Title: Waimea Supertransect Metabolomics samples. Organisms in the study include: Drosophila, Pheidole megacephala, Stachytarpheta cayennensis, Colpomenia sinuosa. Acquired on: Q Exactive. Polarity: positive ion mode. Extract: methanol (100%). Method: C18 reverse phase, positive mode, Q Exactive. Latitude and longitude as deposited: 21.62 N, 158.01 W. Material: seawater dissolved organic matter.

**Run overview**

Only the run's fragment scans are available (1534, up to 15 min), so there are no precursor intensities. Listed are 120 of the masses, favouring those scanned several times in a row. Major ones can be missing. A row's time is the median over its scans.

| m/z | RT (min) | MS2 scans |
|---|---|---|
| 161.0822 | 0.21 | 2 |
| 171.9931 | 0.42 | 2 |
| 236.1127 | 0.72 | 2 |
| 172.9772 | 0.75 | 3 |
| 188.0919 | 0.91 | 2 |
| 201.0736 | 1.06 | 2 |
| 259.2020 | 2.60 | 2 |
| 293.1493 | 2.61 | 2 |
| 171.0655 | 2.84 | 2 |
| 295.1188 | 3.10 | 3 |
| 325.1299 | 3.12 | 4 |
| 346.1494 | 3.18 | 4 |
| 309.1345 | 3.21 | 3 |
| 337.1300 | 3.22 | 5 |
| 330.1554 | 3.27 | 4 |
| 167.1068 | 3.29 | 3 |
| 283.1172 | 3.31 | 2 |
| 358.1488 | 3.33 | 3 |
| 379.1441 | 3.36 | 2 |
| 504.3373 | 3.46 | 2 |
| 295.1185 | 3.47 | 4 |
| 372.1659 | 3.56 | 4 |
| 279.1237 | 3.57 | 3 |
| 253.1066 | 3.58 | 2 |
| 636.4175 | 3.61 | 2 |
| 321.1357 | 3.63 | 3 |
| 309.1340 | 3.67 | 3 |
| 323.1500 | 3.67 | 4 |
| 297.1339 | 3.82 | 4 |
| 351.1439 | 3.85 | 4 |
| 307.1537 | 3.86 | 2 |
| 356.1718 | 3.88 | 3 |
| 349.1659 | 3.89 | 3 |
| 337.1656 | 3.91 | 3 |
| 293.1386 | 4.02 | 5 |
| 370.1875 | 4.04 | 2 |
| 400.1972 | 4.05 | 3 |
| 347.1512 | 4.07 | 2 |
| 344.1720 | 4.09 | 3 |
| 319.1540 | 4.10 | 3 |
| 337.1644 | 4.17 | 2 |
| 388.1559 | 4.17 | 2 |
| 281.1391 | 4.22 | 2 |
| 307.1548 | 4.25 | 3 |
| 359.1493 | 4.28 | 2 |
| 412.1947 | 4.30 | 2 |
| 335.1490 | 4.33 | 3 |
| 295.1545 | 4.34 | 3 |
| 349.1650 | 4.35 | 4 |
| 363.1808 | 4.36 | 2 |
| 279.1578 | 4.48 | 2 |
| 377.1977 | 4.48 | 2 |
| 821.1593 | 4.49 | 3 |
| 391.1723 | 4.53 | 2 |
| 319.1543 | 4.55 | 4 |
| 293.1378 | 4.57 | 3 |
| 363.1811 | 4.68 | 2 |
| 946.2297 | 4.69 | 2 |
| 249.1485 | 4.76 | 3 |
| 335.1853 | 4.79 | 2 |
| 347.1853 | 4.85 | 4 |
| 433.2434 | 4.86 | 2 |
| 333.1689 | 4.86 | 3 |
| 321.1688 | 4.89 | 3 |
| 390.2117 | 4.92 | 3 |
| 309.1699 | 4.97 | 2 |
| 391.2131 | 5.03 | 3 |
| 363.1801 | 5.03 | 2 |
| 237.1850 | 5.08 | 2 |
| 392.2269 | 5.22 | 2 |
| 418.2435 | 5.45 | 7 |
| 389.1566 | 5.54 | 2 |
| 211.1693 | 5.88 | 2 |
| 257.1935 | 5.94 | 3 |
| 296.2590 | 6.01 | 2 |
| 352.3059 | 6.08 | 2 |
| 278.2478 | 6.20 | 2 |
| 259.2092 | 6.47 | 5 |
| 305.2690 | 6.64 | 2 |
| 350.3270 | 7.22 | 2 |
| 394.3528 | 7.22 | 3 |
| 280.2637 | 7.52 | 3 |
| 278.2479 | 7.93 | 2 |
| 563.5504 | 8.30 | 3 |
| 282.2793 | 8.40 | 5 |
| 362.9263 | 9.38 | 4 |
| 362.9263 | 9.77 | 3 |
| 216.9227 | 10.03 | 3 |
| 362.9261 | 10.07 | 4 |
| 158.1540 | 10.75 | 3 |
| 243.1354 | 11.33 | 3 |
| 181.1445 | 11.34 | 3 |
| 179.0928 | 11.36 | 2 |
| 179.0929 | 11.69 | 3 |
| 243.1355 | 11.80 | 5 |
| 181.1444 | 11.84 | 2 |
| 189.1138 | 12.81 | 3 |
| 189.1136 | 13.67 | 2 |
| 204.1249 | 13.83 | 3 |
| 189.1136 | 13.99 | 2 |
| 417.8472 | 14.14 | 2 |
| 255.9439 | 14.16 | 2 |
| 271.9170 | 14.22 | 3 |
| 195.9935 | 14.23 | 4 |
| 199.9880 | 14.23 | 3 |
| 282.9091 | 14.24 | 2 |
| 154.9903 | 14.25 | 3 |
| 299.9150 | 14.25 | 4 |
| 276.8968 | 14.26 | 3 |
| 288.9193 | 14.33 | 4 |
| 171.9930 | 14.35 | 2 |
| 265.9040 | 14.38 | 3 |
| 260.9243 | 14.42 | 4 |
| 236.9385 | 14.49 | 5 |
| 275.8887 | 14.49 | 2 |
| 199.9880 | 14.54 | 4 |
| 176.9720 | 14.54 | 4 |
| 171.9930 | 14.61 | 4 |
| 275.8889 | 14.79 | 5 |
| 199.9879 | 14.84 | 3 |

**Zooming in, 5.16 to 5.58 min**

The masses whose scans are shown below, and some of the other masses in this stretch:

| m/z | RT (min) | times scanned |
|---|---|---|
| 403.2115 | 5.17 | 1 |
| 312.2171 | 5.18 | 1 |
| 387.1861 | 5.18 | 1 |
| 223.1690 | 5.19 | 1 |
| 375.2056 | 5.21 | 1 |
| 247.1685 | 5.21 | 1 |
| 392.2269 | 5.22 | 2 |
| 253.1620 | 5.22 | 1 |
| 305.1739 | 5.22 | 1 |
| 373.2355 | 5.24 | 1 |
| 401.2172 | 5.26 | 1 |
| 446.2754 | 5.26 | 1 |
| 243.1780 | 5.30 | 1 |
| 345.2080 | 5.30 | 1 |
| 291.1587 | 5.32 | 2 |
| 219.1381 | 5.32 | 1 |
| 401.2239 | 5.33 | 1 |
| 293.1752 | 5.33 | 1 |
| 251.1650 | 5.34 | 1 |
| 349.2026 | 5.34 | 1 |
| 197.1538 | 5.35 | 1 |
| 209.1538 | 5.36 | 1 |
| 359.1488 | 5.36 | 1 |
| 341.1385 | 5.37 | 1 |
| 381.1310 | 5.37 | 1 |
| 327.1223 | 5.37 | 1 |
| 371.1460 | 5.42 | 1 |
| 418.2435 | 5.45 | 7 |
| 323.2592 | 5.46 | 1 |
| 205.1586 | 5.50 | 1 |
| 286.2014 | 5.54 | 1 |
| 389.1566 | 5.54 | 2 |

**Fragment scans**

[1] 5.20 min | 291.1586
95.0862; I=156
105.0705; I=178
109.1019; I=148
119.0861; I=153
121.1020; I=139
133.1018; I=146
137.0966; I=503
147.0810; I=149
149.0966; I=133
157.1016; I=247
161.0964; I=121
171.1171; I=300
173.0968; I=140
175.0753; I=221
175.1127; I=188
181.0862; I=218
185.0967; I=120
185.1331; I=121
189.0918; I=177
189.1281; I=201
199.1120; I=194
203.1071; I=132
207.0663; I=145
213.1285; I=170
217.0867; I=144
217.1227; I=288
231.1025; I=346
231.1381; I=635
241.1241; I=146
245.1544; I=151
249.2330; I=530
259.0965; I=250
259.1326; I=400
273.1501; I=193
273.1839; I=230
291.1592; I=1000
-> Ion formula C17H23O4+; adduct and structure open.
Fragment ions: m/z 95.0862 C7H11+ loss of C10H12O4 | m/z 105.0705 C8H9+ loss of C9H14O4 | m/z 109.1019 C8H13+ loss of C9H10O4 | m/z 119.0861 C9H11+ loss of C8H12O4 | m/z 121.1020 C9H13+ loss of C8H10O4 | m/z 133.1018 C10H13+ loss of C7H10O4 | m/z 137.0966 C9H13O+ loss of C8H10O3 | m/z 147.0810 C10H11O+ loss of C7H12O3 | m/z 149.0966 C10H13O+ loss of C7H10O3 | m/z 157.1016 C12H13+ loss of C5H10O4 | m/z 161.0964 C11H13O+ loss of C6H10O3 | m/z 171.1171 C13H15+ loss of C4H8O4 | m/z 173.0968 C12H13O+ loss of C5H10O3 | m/z 175.0753 C11H11O2+ loss of C6H12O2 | m/z 175.1127 C12H15O+ loss of C5H8O3 | m/z 181.0862 C10H13O3+ loss of C7H10O | m/z 185.0967 C13H13O+ loss of C4H10O3 | m/z 185.1331 C14H17+ loss of C3H6O4 | m/z 189.0918 C12H13O2+ loss of C5H10O2 | m/z 189.1281 C13H17O+ loss of C4H6O3 | m/z 199.1120 C14H15O+ loss of C3H8O3 | m/z 203.1071 C13H15O2+ loss of C4H8O2 | m/z 207.0663 C11H11O4+ loss of C6H12 | m/z 213.1285 C15H17O+ loss of C2H6O3 | m/z 217.0867 C13H13O3+ loss of C4H10O | m/z 217.1227 C14H17O2+ loss of C3H6O2 | m/z 231.1025 C14H15O3+ loss of C3H8O | m/z 231.1381 C15H19O2+ loss of C2H4O2 | m/z 241.1241 C16H17O2+ | m/z 245.1544 C16H21O2+ loss of CH2O2 | m/z 273.1501 C17H21O3+ loss of H2O | m/z 291.1592 C17H23O4+ (precursor)

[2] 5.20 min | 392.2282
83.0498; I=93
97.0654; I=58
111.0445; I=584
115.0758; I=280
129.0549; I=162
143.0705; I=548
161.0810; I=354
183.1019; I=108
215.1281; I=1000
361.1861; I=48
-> Likely formula C18H30O8 ([M+NH4]+, ion C18H34NO8+).
Fragment ions: m/z 83.0498 C5H7O+ | m/z 97.0654 C6H9O+ | m/z 111.0445 C6H7O2+ | m/z 115.0758 C6H11O2+ | m/z 129.0549 C6H9O3+ | m/z 143.0705 C7H11O3+ | m/z 161.0810 C7H13O4+ | m/z 183.1019 C10H15O3+ | m/z 215.1281 C11H19O4+ loss of C7H15NO4 | m/z 361.1861 C17H29O8+ loss of CH5N
Candidates for C18H30O8 [M+NH4]+, with the chance of each: COC(=O)CCCCC(=O)OCCCCOC(=O)CCCCC(=O)OC (31%) | something else (69%)

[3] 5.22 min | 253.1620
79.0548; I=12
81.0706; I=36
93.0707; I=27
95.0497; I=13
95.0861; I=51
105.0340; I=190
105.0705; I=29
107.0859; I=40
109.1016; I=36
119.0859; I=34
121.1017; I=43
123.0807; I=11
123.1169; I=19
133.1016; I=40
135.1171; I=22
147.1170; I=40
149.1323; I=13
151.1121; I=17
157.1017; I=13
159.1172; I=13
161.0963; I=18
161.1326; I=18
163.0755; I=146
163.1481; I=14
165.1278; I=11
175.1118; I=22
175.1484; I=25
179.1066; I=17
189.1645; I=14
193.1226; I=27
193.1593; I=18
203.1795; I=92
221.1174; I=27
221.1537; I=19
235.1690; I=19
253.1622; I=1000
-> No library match. No formula scored well. By mass alone: 161.1326 C12H17+, 147.1170 C11H15+, 135.1171 C10H15+, 133.1016 C10H13+, 123.1169 C9H15+, 123.0807 C8H11O+, 121.1017 C9H13+, 119.0859 C9H11+, 109.1016 C8H13+, 107.0859 C8H11+, 105.0705 C8H9+, 95.0861 C7H11+, 95.0497 C6H7O+, 93.0707 C7H9+, 81.0706 C6H9+, 79.0548 C6H7+.

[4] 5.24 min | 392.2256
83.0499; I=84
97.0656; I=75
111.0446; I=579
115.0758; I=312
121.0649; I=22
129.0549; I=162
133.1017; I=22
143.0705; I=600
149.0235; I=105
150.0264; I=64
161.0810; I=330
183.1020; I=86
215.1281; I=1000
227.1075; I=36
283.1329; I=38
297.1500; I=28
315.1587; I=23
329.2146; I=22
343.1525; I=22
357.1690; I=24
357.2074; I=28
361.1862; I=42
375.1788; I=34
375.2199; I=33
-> Likely formula C18H30O8 ([M+NH4]+, ion C18H34NO8+).
Fragment ions: m/z 83.0499 C5H7O+ | m/z 97.0656 C6H9O+ | m/z 111.0446 C6H7O2+ | m/z 115.0758 C6H11O2+ | m/z 129.0549 C6H9O3+ | m/z 143.0705 C7H11O3+ | m/z 149.0235 C8H5O3+ | m/z 161.0810 C7H13O4+ | m/z 183.1020 C10H15O3+ | m/z 215.1281 C11H19O4+ loss of C7H15NO4 | m/z 361.1862 C17H29O8+ loss of CH5N
Candidates for C18H30O8 [M+NH4]+, with the chance of each: COC(=O)CCCCC(=O)OCCCCOC(=O)CCCCC(=O)OC (31%) | something else (69%)

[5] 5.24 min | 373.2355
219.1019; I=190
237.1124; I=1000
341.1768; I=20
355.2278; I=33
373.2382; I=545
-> Likely formula C23H32O4 ([M+H]+, ion C23H33O4+).
Fragment ions: m/z 219.1019 C13H15O3+ loss of C10H18O | m/z 237.1124 C13H17O4+ loss of C10H16 | m/z 373.2382 C23H33O4+ (precursor)

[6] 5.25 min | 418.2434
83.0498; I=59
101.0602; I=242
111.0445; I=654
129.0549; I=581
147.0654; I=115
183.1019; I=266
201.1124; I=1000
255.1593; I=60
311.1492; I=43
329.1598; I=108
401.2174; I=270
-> Level 3: C20H32O8 | [M+NH4]+ | (AA-BD)2 cylic or isomer | O=C1CCCCC(=O)OCCCCOC(=O)CCCCC(=O)OCCCCO1.
Fragment ions: m/z 83.0498 C5H7O+ | m/z 101.0602 C5H9O2+ | m/z 111.0445 C6H7O2+ | m/z 129.0549 C6H9O3+ | m/z 147.0654 C6H11O4+ | m/z 183.1019 C10H15O3+ | m/z 201.1124 C10H17O4+ | m/z 255.1593 C14H23O4+ loss of C6H13NO4 | m/z 401.2174 C20H33O8+ loss of NH3

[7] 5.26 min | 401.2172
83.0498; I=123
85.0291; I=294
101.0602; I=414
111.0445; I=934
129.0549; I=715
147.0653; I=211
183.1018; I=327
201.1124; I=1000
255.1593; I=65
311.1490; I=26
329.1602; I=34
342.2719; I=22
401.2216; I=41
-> Ion formula C20H33O8+; adduct and structure open. Class: Carboxylic acids and derivatives.
Fragment ions: m/z 83.0498 C5H7O+ | m/z 85.0291 C4H5O2+ | m/z 101.0602 C5H9O2+ | m/z 111.0445 C6H7O2+ | m/z 129.0549 C6H9O3+ | m/z 147.0653 C6H11O4+ | m/z 183.1018 C10H15O3+ | m/z 201.1124 C10H17O4+ | m/z 255.1593 C14H23O4+ loss of C6H10O4 | m/z 401.2216 C20H33O8+ (precursor)

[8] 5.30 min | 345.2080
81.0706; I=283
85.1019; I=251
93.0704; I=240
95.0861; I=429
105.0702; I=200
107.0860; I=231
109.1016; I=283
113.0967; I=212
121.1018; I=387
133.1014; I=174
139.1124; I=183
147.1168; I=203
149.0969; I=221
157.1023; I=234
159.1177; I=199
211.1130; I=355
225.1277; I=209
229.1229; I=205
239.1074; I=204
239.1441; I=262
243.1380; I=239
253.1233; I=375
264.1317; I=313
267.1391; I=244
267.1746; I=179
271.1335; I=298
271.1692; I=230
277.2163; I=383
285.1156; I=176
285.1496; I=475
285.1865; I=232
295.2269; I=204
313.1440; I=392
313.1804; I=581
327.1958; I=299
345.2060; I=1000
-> Ion formula C21H29O4+; adduct and structure open.
Fragment ions: m/z 81.0706 C6H9+ | m/z 85.1019 C6H13+ | m/z 93.0704 C7H9+ | m/z 95.0861 C7H11+ | m/z 105.0702 C8H9+ | m/z 107.0860 C8H11+ | m/z 109.1016 C8H13+ | m/z 113.0967 C7H13O+ | m/z 121.1018 C9H13+ | m/z 133.1014 C10H13+ | m/z 139.1124 C9H15O+ | m/z 147.1168 C11H15+ loss of C10H14O4 | m/z 149.0969 C10H13O+ loss of C11H16O3 | m/z 157.1023 C12H13+ loss of C9H16O4 | m/z 159.1177 C12H15+ loss of C9H14O4 | m/z 211.1130 C15H15O+ loss of C6H14O3 | m/z 225.1277 C16H17O+ loss of C5H12O3 | m/z 229.1229 C15H17O2+ loss of C6H12O2 | m/z 239.1441 C17H19O+ loss of C4H10O3 | m/z 267.1391 C18H19O2+ | m/z 267.1746 C19H23O+ loss of C2H6O3 | m/z 271.1335 C17H19O3+ loss of C4H10O | m/z 285.1496 C18H21O3+ loss of C3H8O | m/z 285.1865 C19H25O2+ loss of C2H4O2 | m/z 313.1804 C20H25O3+ loss of CH4O | m/z 327.1958 C21H27O3+ loss of H2O | m/z 345.2060 C21H29O4+ (precursor)

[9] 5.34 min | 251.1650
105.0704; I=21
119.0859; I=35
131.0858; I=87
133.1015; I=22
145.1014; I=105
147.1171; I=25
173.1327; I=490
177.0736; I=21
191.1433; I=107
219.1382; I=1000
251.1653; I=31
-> Likely formula C15H22O3 ([M+H]+, ion C15H23O3+).
Fragment ions: m/z 131.0858 C10H11+ loss of C5H12O3 | m/z 145.1014 C11H13+ loss of C4H10O3 | m/z 173.1327 C13H17+ loss of C2H6O3 | m/z 191.1433 C13H19O+ loss of C2H4O2 | m/z 219.1382 C14H19O2+ loss of CH4O | m/z 251.1653 C15H23O3+ (precursor)
Candidates for C15H22O3 [M+H]+, with the chance of each: C=C1C2CCC(C)(C)C1CCC(=O)C2C(=O)OC (6%) | 3-(2-adamantyl)-2-(methoxymethyl)prop-2-enoic acid, COCC(=CC1C2CC3CC(C2)CC1C3)C(=O)O (4%) | something else (90%)

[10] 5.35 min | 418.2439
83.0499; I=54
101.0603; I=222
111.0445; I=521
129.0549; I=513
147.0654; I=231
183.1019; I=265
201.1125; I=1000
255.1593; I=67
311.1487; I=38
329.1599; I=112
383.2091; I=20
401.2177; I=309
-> Level 3: C20H32O8 | [M+NH4]+ | (AA-BD)2 cylic or isomer | O=C1CCCCC(=O)OCCCCOC(=O)CCCCC(=O)OCCCCO1.
Fragment ions: m/z 83.0499 C5H7O+ | m/z 101.0603 C5H9O2+ | m/z 111.0445 C6H7O2+ | m/z 129.0549 C6H9O3+ | m/z 147.0654 C6H11O4+ | m/z 183.1019 C10H15O3+ | m/z 201.1125 C10H17O4+ | m/z 255.1593 C14H23O4+ loss of C6H13NO4 | m/z 401.2177 C20H33O8+ loss of NH3

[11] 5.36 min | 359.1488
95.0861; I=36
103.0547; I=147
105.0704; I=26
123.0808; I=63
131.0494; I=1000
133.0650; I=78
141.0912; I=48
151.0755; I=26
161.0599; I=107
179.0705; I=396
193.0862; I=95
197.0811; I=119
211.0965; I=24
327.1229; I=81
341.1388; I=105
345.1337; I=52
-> Likely formula C20H22O6 ([M+H]+, ion C20H23O6+).
Fragment ions: m/z 103.0547 C8H7+ | m/z 123.0808 C8H11O+ | m/z 131.0494 C9H7O+ | m/z 133.0650 C9H9O+ | m/z 141.0912 C8H13O2+ | m/z 161.0599 C10H9O2+ loss of C10H14O4 | m/z 179.0705 C10H11O3+ loss of C10H12O3 | m/z 193.0862 C11H13O3+ loss of C9H10O3 | m/z 197.0811 C10H13O4+ loss of C10H10O2 | m/z 327.1229 C19H19O5+ loss of CH4O | m/z 341.1388 C20H21O5+ loss of H2O | m/z 345.1337 C19H21O6+ loss of CH2

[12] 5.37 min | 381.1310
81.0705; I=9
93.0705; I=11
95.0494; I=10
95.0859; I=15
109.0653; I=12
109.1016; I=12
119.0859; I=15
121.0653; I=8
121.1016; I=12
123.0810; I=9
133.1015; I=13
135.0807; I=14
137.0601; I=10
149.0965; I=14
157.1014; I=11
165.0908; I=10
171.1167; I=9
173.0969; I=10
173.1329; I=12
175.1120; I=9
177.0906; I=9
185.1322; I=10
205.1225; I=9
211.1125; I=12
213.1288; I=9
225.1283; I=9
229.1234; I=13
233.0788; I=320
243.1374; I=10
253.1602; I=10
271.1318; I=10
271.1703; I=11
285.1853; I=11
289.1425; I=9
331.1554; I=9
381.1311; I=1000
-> Elutes with scan 11, and the two masses fit one molecule, C20H22O6, as [M+H]+ there and [M+Na]+ here. So this ion is probably C20H22NaO6+.
Fragment ions: m/z 95.0859 C7H11+ | m/z 119.0859 C9H11+ | m/z 133.1015 C10H13+ | m/z 135.0807 C9H11O+ | m/z 149.0965 C10H13O+ | m/z 229.1234 C15H17O2+ loss of C5H5NaO4 | m/z 233.0788 C11H14NaO4+ loss of C9H8O2 | m/z 381.1311 C20H22NaO6+ (precursor)

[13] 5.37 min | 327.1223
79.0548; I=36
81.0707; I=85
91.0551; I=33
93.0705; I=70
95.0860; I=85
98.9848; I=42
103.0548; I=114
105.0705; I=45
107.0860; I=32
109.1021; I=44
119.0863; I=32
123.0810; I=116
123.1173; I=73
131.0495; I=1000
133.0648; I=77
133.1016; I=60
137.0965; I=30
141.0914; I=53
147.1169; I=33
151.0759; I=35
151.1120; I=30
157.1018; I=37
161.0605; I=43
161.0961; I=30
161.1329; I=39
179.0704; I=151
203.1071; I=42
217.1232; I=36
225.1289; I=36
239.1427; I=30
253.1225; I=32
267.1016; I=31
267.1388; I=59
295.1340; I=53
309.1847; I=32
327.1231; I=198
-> Ion formula C19H19O5+; adduct and structure open.
Fragment ions: m/z 81.0707 C6H9+ | m/z 93.0705 C7H9+ | m/z 95.0860 C7H11+ | m/z 103.0548 C8H7+ | m/z 105.0705 C8H9+ | m/z 109.1021 C8H13+ | m/z 123.0810 C8H11O+ | m/z 131.0495 C9H7O+ loss of C10H12O4 | m/z 133.0648 C9H9O+ loss of C10H10O4 | m/z 133.1016 C10H13+ loss of C9H6O5 | m/z 141.0914 C8H13O2+ loss of C11H6O3 | m/z 161.0605 C10H9O2+ loss of C9H10O3 | m/z 179.0704 C10H11O3+ loss of C9H8O2 | m/z 203.1071 C13H15O2+ loss of C6H4O3 | m/z 327.1231 C19H19O5+ (precursor)

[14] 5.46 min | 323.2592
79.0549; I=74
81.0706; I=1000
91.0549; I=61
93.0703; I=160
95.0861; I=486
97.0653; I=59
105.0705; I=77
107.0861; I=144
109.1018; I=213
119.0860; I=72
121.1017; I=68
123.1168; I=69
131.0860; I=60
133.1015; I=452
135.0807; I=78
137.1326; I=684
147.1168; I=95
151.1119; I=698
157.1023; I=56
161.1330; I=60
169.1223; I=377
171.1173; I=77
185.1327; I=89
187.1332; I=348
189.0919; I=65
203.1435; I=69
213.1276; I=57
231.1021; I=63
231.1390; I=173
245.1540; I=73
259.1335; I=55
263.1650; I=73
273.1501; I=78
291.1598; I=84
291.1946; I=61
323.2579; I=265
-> Likely formula C20H34O3 ([M+H]+, ion C20H35O3+). Class: Prenol lipids.
Fragment ions: m/z 79.0549 C6H7+ | m/z 81.0706 C6H9+ | m/z 91.0549 C7H7+ | m/z 93.0703 C7H9+ | m/z 95.0861 C7H11+ | m/z 97.0653 C6H9O+ | m/z 105.0705 C8H9+ | m/z 107.0861 C8H11+ | m/z 109.1018 C8H13+ | m/z 119.0860 C9H11+ | m/z 121.1017 C9H13+ | m/z 123.1168 C9H15+ | m/z 131.0860 C10H11+ | m/z 133.1015 C10H13+ loss of C10H22O3 | m/z 135.0807 C9H11O+ loss of C11H24O2 | m/z 137.1326 C10H17+ loss of C10H18O3 | m/z 147.1168 C11H15+ loss of C9H20O3 | m/z 151.1119 C10H15O+ loss of C10H20O2 | m/z 157.1023 C12H13+ | m/z 161.1330 C12H17+ loss of C8H18O3 | m/z 169.1223 C10H17O2+ loss of C10H18O | m/z 171.1173 C13H15+ | m/z 187.1332 C10H19O3+ loss of C10H16 | m/z 323.2579 C20H35O3+ (precursor)

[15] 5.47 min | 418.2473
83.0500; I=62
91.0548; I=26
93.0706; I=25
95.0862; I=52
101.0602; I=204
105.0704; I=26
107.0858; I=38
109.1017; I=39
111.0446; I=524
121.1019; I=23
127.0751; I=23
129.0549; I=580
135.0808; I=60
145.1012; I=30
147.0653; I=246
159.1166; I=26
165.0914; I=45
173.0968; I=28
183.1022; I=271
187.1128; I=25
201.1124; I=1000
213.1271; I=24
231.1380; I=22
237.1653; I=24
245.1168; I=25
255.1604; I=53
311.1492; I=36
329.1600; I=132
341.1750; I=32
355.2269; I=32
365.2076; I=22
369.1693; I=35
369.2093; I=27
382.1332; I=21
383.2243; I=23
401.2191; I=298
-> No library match. No formula scored well. By mass alone: 135.0808 C9H11O+, 111.0446 C6H7O2+, 101.0602 C5H9O2+, 95.0862 C7H11+, 83.0500 C5H7O+.

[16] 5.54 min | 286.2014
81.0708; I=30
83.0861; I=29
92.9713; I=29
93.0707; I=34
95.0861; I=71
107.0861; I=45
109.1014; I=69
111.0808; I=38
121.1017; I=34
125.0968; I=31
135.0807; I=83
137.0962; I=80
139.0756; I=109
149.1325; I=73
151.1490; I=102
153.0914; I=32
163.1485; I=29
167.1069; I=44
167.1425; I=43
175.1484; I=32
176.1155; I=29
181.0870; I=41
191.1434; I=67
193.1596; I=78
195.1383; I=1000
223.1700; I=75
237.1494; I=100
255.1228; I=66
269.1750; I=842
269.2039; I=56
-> Ion formula C15H28NO4+; adduct and structure open.
Fragment ions: m/z 95.0861 C7H11+ loss of C8H17NO4 | m/z 107.0861 C8H11+ loss of C7H17NO4 | m/z 109.1014 C8H13+ loss of C7H15NO4 | m/z 135.0807 C9H11O+ | m/z 137.0962 C9H13O+ loss of C6H15NO3 | m/z 139.0756 C8H11O2+ loss of C7H17NO2 | m/z 149.1325 C11H17+ loss of C4H11NO4 | m/z 151.1490 C11H19+ loss of C4H9NO4 | m/z 167.1069 C10H15O2+ loss of C5H13NO2 | m/z 191.1434 C13H19O+ | m/z 193.1596 C13H21O+ loss of C2H7NO3 | m/z 195.1383 C12H19O2+ loss of C3H9NO2 | m/z 223.1700 C14H23O2+ loss of CH5NO2 | m/z 237.1494 C14H21O3+ | m/z 269.1750 C15H25O4+ loss of NH3

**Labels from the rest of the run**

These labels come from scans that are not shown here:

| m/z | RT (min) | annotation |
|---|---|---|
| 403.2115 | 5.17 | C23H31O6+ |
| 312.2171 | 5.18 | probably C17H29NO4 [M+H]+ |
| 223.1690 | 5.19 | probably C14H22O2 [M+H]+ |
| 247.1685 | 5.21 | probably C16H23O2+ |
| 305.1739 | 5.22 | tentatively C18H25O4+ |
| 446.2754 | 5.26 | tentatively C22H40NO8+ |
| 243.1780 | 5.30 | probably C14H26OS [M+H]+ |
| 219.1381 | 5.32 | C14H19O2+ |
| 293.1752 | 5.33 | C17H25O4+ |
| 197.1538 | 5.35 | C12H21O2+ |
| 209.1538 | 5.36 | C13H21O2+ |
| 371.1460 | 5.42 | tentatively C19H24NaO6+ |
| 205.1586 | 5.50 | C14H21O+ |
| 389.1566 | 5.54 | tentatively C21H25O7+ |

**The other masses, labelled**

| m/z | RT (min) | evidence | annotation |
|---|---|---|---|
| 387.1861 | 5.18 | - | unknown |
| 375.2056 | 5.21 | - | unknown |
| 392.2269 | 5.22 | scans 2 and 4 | probably C18H30O8 [M+NH4]+ |
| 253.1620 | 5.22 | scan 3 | unknown |
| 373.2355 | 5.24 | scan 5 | probably C23H32O4 [M+H]+ |
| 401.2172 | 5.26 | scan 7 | C20H33O8+ |
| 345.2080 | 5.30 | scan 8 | C21H29O4+ |
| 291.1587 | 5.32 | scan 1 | C17H23O4+ |
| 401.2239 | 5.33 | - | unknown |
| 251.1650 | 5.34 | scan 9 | probably C15H22O3 [M+H]+ |
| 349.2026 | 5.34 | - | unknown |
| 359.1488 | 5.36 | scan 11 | probably C20H22O6 [M+H]+ |
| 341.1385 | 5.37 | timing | probably [M+H-H2O]+ of the molecule that gives 359.1488 (C20H22O6) |
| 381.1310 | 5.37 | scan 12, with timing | probably [M+Na]+ of the molecule that gives 359.1488 (C20H22O6) |
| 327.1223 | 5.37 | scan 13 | C19H19O5+ |
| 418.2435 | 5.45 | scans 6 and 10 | tentatively (AA-BD)2 cylic or an isomer, C20H32O8 [M+NH4]+, usually a lab contaminant |
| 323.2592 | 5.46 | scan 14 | probably C20H34O3 [M+H]+ |
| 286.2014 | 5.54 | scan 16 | C15H28NO4+ |

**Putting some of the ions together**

- At 5.36 min, 3 masses probably come from one molecule, C20H22O6: 359.1488 [M+H]+, 381.1310 [M+Na]+ and 341.1385 [M+H-H2O]+.